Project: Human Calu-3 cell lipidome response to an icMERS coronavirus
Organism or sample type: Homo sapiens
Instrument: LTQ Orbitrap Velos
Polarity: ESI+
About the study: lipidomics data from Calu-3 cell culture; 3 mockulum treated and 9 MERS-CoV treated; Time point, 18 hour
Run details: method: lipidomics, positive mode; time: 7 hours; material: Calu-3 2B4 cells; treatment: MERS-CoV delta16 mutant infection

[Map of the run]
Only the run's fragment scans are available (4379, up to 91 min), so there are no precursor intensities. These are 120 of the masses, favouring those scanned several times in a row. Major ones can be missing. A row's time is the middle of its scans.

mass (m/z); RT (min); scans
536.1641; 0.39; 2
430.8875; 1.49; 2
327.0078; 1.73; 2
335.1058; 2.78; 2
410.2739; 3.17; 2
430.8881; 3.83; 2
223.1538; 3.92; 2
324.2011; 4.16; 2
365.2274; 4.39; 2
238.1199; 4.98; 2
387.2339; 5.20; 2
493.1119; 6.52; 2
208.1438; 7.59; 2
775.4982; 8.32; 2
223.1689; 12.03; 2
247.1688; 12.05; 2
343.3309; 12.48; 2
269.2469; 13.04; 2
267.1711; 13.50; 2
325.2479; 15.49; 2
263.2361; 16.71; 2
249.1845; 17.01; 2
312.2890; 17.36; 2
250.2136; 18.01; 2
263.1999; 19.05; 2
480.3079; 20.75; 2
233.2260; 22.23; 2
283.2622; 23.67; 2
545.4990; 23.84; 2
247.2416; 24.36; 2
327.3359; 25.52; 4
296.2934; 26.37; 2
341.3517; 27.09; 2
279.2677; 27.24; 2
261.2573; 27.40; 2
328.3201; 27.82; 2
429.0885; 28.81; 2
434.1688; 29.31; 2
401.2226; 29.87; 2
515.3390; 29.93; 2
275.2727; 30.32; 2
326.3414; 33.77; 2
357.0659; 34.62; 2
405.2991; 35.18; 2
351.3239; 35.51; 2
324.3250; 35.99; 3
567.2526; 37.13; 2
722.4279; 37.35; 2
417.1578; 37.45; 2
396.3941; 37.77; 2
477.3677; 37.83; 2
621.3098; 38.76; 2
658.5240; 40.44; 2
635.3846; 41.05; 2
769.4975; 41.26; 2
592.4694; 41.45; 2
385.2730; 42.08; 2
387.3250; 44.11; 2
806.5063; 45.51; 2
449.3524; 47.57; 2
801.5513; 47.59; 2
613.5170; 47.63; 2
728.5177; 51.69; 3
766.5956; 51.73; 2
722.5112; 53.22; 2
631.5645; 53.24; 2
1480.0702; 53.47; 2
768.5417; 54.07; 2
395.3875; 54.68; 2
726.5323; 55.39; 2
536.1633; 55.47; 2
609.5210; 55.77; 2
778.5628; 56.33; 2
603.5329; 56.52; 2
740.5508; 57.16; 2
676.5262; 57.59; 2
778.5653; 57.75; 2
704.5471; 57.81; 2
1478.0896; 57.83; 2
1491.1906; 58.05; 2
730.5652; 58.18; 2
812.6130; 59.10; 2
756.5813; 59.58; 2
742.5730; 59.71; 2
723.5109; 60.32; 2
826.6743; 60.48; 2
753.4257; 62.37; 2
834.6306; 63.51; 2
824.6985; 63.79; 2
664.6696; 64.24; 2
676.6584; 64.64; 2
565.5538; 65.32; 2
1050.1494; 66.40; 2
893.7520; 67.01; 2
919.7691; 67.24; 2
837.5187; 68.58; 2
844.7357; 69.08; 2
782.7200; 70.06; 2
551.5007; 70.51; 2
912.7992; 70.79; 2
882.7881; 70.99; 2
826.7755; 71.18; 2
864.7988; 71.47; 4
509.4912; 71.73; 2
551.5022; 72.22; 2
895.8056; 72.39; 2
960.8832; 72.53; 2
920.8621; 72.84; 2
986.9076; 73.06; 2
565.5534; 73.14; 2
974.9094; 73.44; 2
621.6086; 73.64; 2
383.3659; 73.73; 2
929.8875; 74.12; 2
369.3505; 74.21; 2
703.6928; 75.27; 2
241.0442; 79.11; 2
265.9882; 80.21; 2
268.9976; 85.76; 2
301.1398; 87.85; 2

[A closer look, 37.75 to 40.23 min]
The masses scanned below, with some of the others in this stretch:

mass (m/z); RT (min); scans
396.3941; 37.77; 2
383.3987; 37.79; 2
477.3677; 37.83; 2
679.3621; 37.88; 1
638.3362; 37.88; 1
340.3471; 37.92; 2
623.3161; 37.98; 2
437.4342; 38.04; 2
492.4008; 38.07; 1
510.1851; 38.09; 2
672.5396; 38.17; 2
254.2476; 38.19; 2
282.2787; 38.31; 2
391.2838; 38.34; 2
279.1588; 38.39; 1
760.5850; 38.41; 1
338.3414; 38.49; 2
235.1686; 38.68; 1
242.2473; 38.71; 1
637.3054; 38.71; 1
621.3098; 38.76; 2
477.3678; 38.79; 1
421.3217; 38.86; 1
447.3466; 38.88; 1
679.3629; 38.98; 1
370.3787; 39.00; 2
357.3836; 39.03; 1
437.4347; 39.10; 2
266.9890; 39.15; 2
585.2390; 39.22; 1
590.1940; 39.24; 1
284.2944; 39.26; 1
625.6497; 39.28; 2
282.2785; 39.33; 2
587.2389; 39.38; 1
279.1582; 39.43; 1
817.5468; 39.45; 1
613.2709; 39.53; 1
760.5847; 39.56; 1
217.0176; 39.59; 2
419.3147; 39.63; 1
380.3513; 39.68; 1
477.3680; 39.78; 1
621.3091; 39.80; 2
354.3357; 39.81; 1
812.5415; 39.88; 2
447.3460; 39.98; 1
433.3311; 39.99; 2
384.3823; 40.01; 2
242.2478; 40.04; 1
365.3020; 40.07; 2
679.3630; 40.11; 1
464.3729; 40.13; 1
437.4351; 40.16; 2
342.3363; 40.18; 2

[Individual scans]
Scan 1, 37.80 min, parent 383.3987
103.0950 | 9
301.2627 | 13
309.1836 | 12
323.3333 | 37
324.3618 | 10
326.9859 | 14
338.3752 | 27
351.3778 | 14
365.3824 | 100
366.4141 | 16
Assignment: Ion formula probably C24H51N2O+. A better scan would help confirm this.

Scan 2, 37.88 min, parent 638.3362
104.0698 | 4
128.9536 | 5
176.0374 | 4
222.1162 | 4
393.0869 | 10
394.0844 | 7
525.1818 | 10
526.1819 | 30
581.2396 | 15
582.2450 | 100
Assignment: Ion formula probably C33H54NO7P2+. This ion alone may not settle the call. Much of the strong signal is not assigned to this ion.

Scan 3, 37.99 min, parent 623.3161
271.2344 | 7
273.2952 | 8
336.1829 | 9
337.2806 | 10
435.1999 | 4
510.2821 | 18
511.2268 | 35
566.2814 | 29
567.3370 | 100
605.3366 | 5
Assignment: Ion formula probably C33H51O7P2+. The selected precursor is its M+2 isotope peak.

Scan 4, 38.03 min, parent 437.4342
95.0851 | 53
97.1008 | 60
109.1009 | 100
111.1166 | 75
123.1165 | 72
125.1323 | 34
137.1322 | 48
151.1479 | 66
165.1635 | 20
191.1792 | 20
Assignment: Ion formula C29H57O2+; adduct and structure open.
Fragment ions: m/z 95.0851 C7H11+; m/z 97.1008 C7H13+; m/z 109.1009 C8H13+; m/z 111.1166 C8H15+; m/z 123.1165 C9H15+; m/z 125.1323 C9H17+; m/z 137.1322 C10H17+; m/z 151.1479 C11H19+; m/z 165.1635 C12H21+; m/z 191.1792 C14H23+

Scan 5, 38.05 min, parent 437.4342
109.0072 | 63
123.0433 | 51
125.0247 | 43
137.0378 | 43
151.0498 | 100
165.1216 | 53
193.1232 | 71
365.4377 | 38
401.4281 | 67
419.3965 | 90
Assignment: Ion formula C29H57O2+; adduct and structure open. A better scan would help confirm this. Much of the strong signal is not assigned to this ion.

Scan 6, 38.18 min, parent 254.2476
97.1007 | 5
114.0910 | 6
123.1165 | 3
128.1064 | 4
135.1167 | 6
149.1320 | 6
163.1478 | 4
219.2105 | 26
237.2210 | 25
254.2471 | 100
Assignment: Likely formula C16H31NO ([M+H]+, ion C16H32NO+).
Fragment ions: m/z 97.1007 C7H13+ (C9H19NO lost); m/z 114.0910 C6H12NO+ (C10H20 lost); m/z 123.1165 C9H15+ (C7H17NO lost); m/z 128.1064 C7H14NO+ (C9H18 lost); m/z 135.1167 C10H15+; m/z 219.2105 C16H27+ (H2O + NH3 lost); m/z 237.2210 C16H29O+ (NH3 lost); m/z 254.2471 C16H32NO+ precursor

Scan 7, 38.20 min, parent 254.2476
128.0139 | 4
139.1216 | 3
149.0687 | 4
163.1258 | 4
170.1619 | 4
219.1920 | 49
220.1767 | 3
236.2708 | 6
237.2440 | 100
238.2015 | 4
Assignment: Ion formula probably C16H32NO+.

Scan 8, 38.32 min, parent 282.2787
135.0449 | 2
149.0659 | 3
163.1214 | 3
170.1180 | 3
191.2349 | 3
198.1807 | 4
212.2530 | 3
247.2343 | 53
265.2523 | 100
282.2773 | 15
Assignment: Ion formula probably C18H36NO+.
Fragment ions: m/z 265.2523 C18H33O+ (NH3 lost); m/z 282.2773 C18H36NO+ precursor

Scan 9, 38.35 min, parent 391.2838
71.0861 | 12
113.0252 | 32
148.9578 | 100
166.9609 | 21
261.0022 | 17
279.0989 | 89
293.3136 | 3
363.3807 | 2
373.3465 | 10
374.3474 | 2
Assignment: Ion formula probably C24H39O4+. A better scan would help confirm this. Much of the strong signal is not assigned to this ion.

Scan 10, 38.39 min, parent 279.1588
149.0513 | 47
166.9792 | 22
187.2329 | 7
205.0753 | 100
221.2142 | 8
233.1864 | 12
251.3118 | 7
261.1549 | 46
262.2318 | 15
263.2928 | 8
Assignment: Ion formula probably C16H23O4+. A better scan would help confirm this. Much of the strong signal is not assigned to this ion.

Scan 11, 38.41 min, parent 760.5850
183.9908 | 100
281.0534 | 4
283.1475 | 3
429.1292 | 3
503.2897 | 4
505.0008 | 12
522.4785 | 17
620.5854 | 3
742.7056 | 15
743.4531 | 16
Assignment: A weak lead: PC 34:1, C42H82NO8P, [M+H]+. A better scan would help confirm this.
Fragment ions: m/z 183.9908 C7H5O4P+•

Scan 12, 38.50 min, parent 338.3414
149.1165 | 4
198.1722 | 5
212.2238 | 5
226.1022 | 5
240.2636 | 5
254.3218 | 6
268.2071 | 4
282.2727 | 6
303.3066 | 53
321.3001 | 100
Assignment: Ion formula C22H44NO+; adduct and structure open. A better scan would help confirm this.

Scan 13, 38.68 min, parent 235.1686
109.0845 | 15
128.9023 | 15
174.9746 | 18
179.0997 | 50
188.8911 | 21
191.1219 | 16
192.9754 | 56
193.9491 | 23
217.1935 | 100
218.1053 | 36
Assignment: Ion formula probably C15H23O2+. A better scan would help confirm this. Much of the strong signal is not assigned to this ion.

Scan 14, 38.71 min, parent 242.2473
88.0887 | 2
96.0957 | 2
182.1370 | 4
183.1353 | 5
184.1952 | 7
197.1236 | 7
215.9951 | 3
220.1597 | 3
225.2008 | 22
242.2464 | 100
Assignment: Ion formula probably C15H32NO+. A better scan would help confirm this.

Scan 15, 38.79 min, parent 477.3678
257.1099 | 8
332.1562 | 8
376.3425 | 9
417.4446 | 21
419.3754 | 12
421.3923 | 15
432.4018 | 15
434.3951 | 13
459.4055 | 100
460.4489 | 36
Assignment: Ion formula probably C28H49N2O4+. A better scan would help confirm this.

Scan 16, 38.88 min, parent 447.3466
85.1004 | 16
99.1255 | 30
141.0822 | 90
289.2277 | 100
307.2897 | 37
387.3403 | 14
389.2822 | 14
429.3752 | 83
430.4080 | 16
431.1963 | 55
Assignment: Ion formula probably C28H47O4+. A better scan would help confirm this. Much of the strong signal is not assigned to this ion.

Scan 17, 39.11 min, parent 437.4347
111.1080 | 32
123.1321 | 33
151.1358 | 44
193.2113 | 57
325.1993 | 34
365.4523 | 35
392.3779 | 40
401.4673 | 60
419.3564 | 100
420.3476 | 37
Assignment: Ion formula C29H57O2+; adduct and structure open. A better scan would help confirm this. Much of the strong signal is not assigned to this ion.

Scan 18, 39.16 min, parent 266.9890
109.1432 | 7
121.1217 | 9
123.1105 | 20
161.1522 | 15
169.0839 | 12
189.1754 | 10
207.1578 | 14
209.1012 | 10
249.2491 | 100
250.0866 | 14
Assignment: Reads as inorganic or metal-containing ion. A better scan would help confirm this.

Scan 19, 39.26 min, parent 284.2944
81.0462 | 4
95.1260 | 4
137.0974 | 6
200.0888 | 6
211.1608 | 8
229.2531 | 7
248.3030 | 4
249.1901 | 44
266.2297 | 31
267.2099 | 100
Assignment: Ion formula probably C18H38NO+. A better scan would help confirm this.

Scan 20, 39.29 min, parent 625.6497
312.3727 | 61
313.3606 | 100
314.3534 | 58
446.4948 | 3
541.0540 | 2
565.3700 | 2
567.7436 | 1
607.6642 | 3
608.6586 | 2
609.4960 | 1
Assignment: Ion formula probably C40H83N2O2+. The selected precursor is its M+2 isotope peak.

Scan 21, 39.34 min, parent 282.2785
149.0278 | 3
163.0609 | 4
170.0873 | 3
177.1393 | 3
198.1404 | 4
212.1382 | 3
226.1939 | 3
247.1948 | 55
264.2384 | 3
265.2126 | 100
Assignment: Ion formula probably C18H36NO+. A better scan would help confirm this. Much of the strong signal is not assigned to this ion.

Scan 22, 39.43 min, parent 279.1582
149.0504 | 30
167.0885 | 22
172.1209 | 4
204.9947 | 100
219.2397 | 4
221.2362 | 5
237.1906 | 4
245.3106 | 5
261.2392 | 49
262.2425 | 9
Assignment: Ion formula C16H23O4+; adduct and structure open. A better scan would help confirm this. Much of the strong signal is not assigned to this ion.

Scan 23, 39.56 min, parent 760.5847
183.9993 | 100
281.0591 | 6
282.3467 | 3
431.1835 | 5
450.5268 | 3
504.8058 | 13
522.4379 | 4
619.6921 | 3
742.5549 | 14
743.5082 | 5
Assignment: A weak lead: PC 34:1, C42H82NO8P, [M+H]+. A better scan would help confirm this.
Fragment ions: m/z 183.9993 C3H7NO6P+

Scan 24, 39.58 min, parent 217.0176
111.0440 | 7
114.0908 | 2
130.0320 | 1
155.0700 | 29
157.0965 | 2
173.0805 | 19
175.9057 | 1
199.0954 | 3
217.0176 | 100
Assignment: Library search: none. No confident formula. Small ions: 111.0440 C6H7O2+.

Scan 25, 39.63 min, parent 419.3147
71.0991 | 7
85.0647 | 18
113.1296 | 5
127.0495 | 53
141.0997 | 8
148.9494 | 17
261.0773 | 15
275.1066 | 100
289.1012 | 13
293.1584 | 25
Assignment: Ion formula probably C26H43O4+. A better scan would help confirm this. Much of the strong signal is not assigned to this ion.

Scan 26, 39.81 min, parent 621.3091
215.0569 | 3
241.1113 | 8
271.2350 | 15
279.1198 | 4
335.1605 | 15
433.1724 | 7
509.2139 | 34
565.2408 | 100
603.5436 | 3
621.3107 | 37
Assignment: Ion formula C33H51O7P2+; adduct and structure open. A better scan would help confirm this. Much of the strong signal is not assigned to this ion.

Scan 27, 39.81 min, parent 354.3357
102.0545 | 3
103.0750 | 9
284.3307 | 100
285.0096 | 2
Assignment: Likely formula C22H43NO2 ([M+H]+, ion C22H44NO2+).
Fragment ions: m/z 103.0750 C5H11O2+; m/z 284.3307 C19H42N+ (C3H2O2 lost)

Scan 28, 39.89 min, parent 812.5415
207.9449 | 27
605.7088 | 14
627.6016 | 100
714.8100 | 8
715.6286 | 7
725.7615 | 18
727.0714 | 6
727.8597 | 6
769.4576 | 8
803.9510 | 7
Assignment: Ion formula probably C44H79NO10P+.

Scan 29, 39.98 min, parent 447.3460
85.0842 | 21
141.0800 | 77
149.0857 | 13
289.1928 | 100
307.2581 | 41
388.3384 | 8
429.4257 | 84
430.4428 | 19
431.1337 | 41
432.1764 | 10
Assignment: Ion formula probably C28H47O4+. A better scan would help confirm this. Much of the strong signal is not assigned to this ion.

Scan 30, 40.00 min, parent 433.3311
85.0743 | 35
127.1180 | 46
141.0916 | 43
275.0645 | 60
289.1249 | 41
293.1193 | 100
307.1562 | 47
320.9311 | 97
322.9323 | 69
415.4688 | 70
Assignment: Ion formula probably C27H45O4+. A better scan would help confirm this. Much of the strong signal is not assigned to this ion.

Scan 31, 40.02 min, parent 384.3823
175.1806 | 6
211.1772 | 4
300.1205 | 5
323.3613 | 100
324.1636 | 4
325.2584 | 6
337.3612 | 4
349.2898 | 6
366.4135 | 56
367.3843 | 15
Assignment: Ion formula probably C24H50NO2+. Much of the strong signal is not assigned to this ion.

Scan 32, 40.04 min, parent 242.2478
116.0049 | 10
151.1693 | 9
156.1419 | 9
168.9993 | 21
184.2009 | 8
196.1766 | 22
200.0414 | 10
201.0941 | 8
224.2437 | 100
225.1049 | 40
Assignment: Ion formula probably C15H32NO+. A better scan would help confirm this.

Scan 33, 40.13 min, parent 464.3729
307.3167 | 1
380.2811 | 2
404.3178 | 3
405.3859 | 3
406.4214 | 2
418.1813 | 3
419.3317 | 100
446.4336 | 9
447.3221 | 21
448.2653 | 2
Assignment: Ion formula probably C28H50NO4+. A better scan would help confirm this. Much of the strong signal is not assigned to this ion.

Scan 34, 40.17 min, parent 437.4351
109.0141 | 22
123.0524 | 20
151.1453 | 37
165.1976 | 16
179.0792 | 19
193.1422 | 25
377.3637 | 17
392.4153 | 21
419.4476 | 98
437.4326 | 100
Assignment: Ion formula C29H57O2+; adduct and structure open. A better scan would help confirm this. Much of the strong signal is not assigned to this ion.

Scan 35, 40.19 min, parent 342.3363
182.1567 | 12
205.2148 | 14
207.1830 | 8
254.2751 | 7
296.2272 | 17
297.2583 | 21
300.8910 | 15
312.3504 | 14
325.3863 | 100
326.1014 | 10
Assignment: Ion formula probably C21H44NO2+. A better scan would help confirm this.

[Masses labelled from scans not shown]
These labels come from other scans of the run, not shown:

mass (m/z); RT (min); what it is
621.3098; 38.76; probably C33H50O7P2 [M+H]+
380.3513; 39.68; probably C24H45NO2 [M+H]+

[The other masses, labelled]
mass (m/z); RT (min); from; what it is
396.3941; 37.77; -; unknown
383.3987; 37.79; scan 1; tentatively C24H51N2O+
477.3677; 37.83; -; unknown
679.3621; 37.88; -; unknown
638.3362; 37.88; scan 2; tentatively C33H54NO7P2+ (the spectrum may be mixed)
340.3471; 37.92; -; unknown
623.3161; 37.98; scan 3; perhaps an isotope peak of C33H51O7P2+
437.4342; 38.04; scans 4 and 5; C29H57O2+
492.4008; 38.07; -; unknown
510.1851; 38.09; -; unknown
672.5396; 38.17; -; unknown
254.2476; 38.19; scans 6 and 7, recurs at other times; probably C16H31NO [M+H]+ (perhaps background, or a peak's tail)
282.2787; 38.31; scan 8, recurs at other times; tentatively C18H36NO+ (perhaps background, or a peak's tail)
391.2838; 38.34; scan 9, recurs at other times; tentatively C24H39O4+ (the spectrum may be mixed) (perhaps background, or a peak's tail)
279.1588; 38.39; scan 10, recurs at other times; tentatively C16H23O4+ (the spectrum may be mixed) (perhaps background, or a peak's tail)
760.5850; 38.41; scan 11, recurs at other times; tentatively PC 34:1, C42H82NO8P [M+H]+ (perhaps background, or a peak's tail)
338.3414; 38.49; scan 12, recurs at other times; probably C22H44NO+ (perhaps background, or a peak's tail)
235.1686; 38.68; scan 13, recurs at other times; tentatively C15H23O2+ (the spectrum may be mixed) (perhaps background, or a peak's tail)
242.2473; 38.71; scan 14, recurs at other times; tentatively C15H32NO+ (perhaps background, or a peak's tail)
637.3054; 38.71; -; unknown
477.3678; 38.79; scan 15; tentatively C28H49N2O4+
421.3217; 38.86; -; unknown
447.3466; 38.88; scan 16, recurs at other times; tentatively C28H47O4+ (the spectrum may be mixed) (perhaps background, or a peak's tail)
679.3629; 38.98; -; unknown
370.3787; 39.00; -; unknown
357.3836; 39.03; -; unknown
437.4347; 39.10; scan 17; probably C29H57O2+ (the spectrum may be mixed)
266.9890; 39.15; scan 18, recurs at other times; probably an inorganic or metal-containing ion (perhaps background, or a peak's tail)
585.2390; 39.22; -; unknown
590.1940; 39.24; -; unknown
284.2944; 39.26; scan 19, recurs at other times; tentatively C18H38NO+ (perhaps background, or a peak's tail)
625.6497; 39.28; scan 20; perhaps an isotope peak of C40H83N2O2+
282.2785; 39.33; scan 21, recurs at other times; tentatively C18H36NO+ (the spectrum may be mixed) (perhaps background, or a peak's tail)
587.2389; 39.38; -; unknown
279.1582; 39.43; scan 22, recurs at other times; probably C16H23O4+ (the spectrum may be mixed) (perhaps background, or a peak's tail)
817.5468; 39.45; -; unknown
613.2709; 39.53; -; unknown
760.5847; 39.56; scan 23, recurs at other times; tentatively PC 34:1, C42H82NO8P [M+H]+ (perhaps background, or a peak's tail)
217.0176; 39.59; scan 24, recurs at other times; unknown (perhaps background, or a peak's tail)
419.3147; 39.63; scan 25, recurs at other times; tentatively C26H43O4+ (the spectrum may be mixed) (perhaps background, or a peak's tail)
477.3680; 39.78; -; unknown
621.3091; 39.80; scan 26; probably C33H51O7P2+ (the spectrum may be mixed)
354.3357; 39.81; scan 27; probably C22H43NO2 [M+H]+
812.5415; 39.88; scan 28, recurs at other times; tentatively C44H79NO10P+ (perhaps background, or a peak's tail)
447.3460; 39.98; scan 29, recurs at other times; tentatively C28H47O4+ (the spectrum may be mixed) (perhaps background, or a peak's tail)
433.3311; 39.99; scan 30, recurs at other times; tentatively C27H45O4+ (the spectrum may be mixed) (perhaps background, or a peak's tail)
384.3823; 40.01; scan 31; tentatively C24H50NO2+ (the spectrum may be mixed)
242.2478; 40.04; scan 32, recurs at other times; tentatively C15H32NO+ (perhaps background, or a peak's tail)
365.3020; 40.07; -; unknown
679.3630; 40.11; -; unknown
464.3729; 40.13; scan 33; tentatively C28H50NO4+ (the spectrum may be mixed)
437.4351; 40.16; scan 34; probably C29H57O2+ (the spectrum may be mixed)
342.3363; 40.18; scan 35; tentatively C21H44NO2+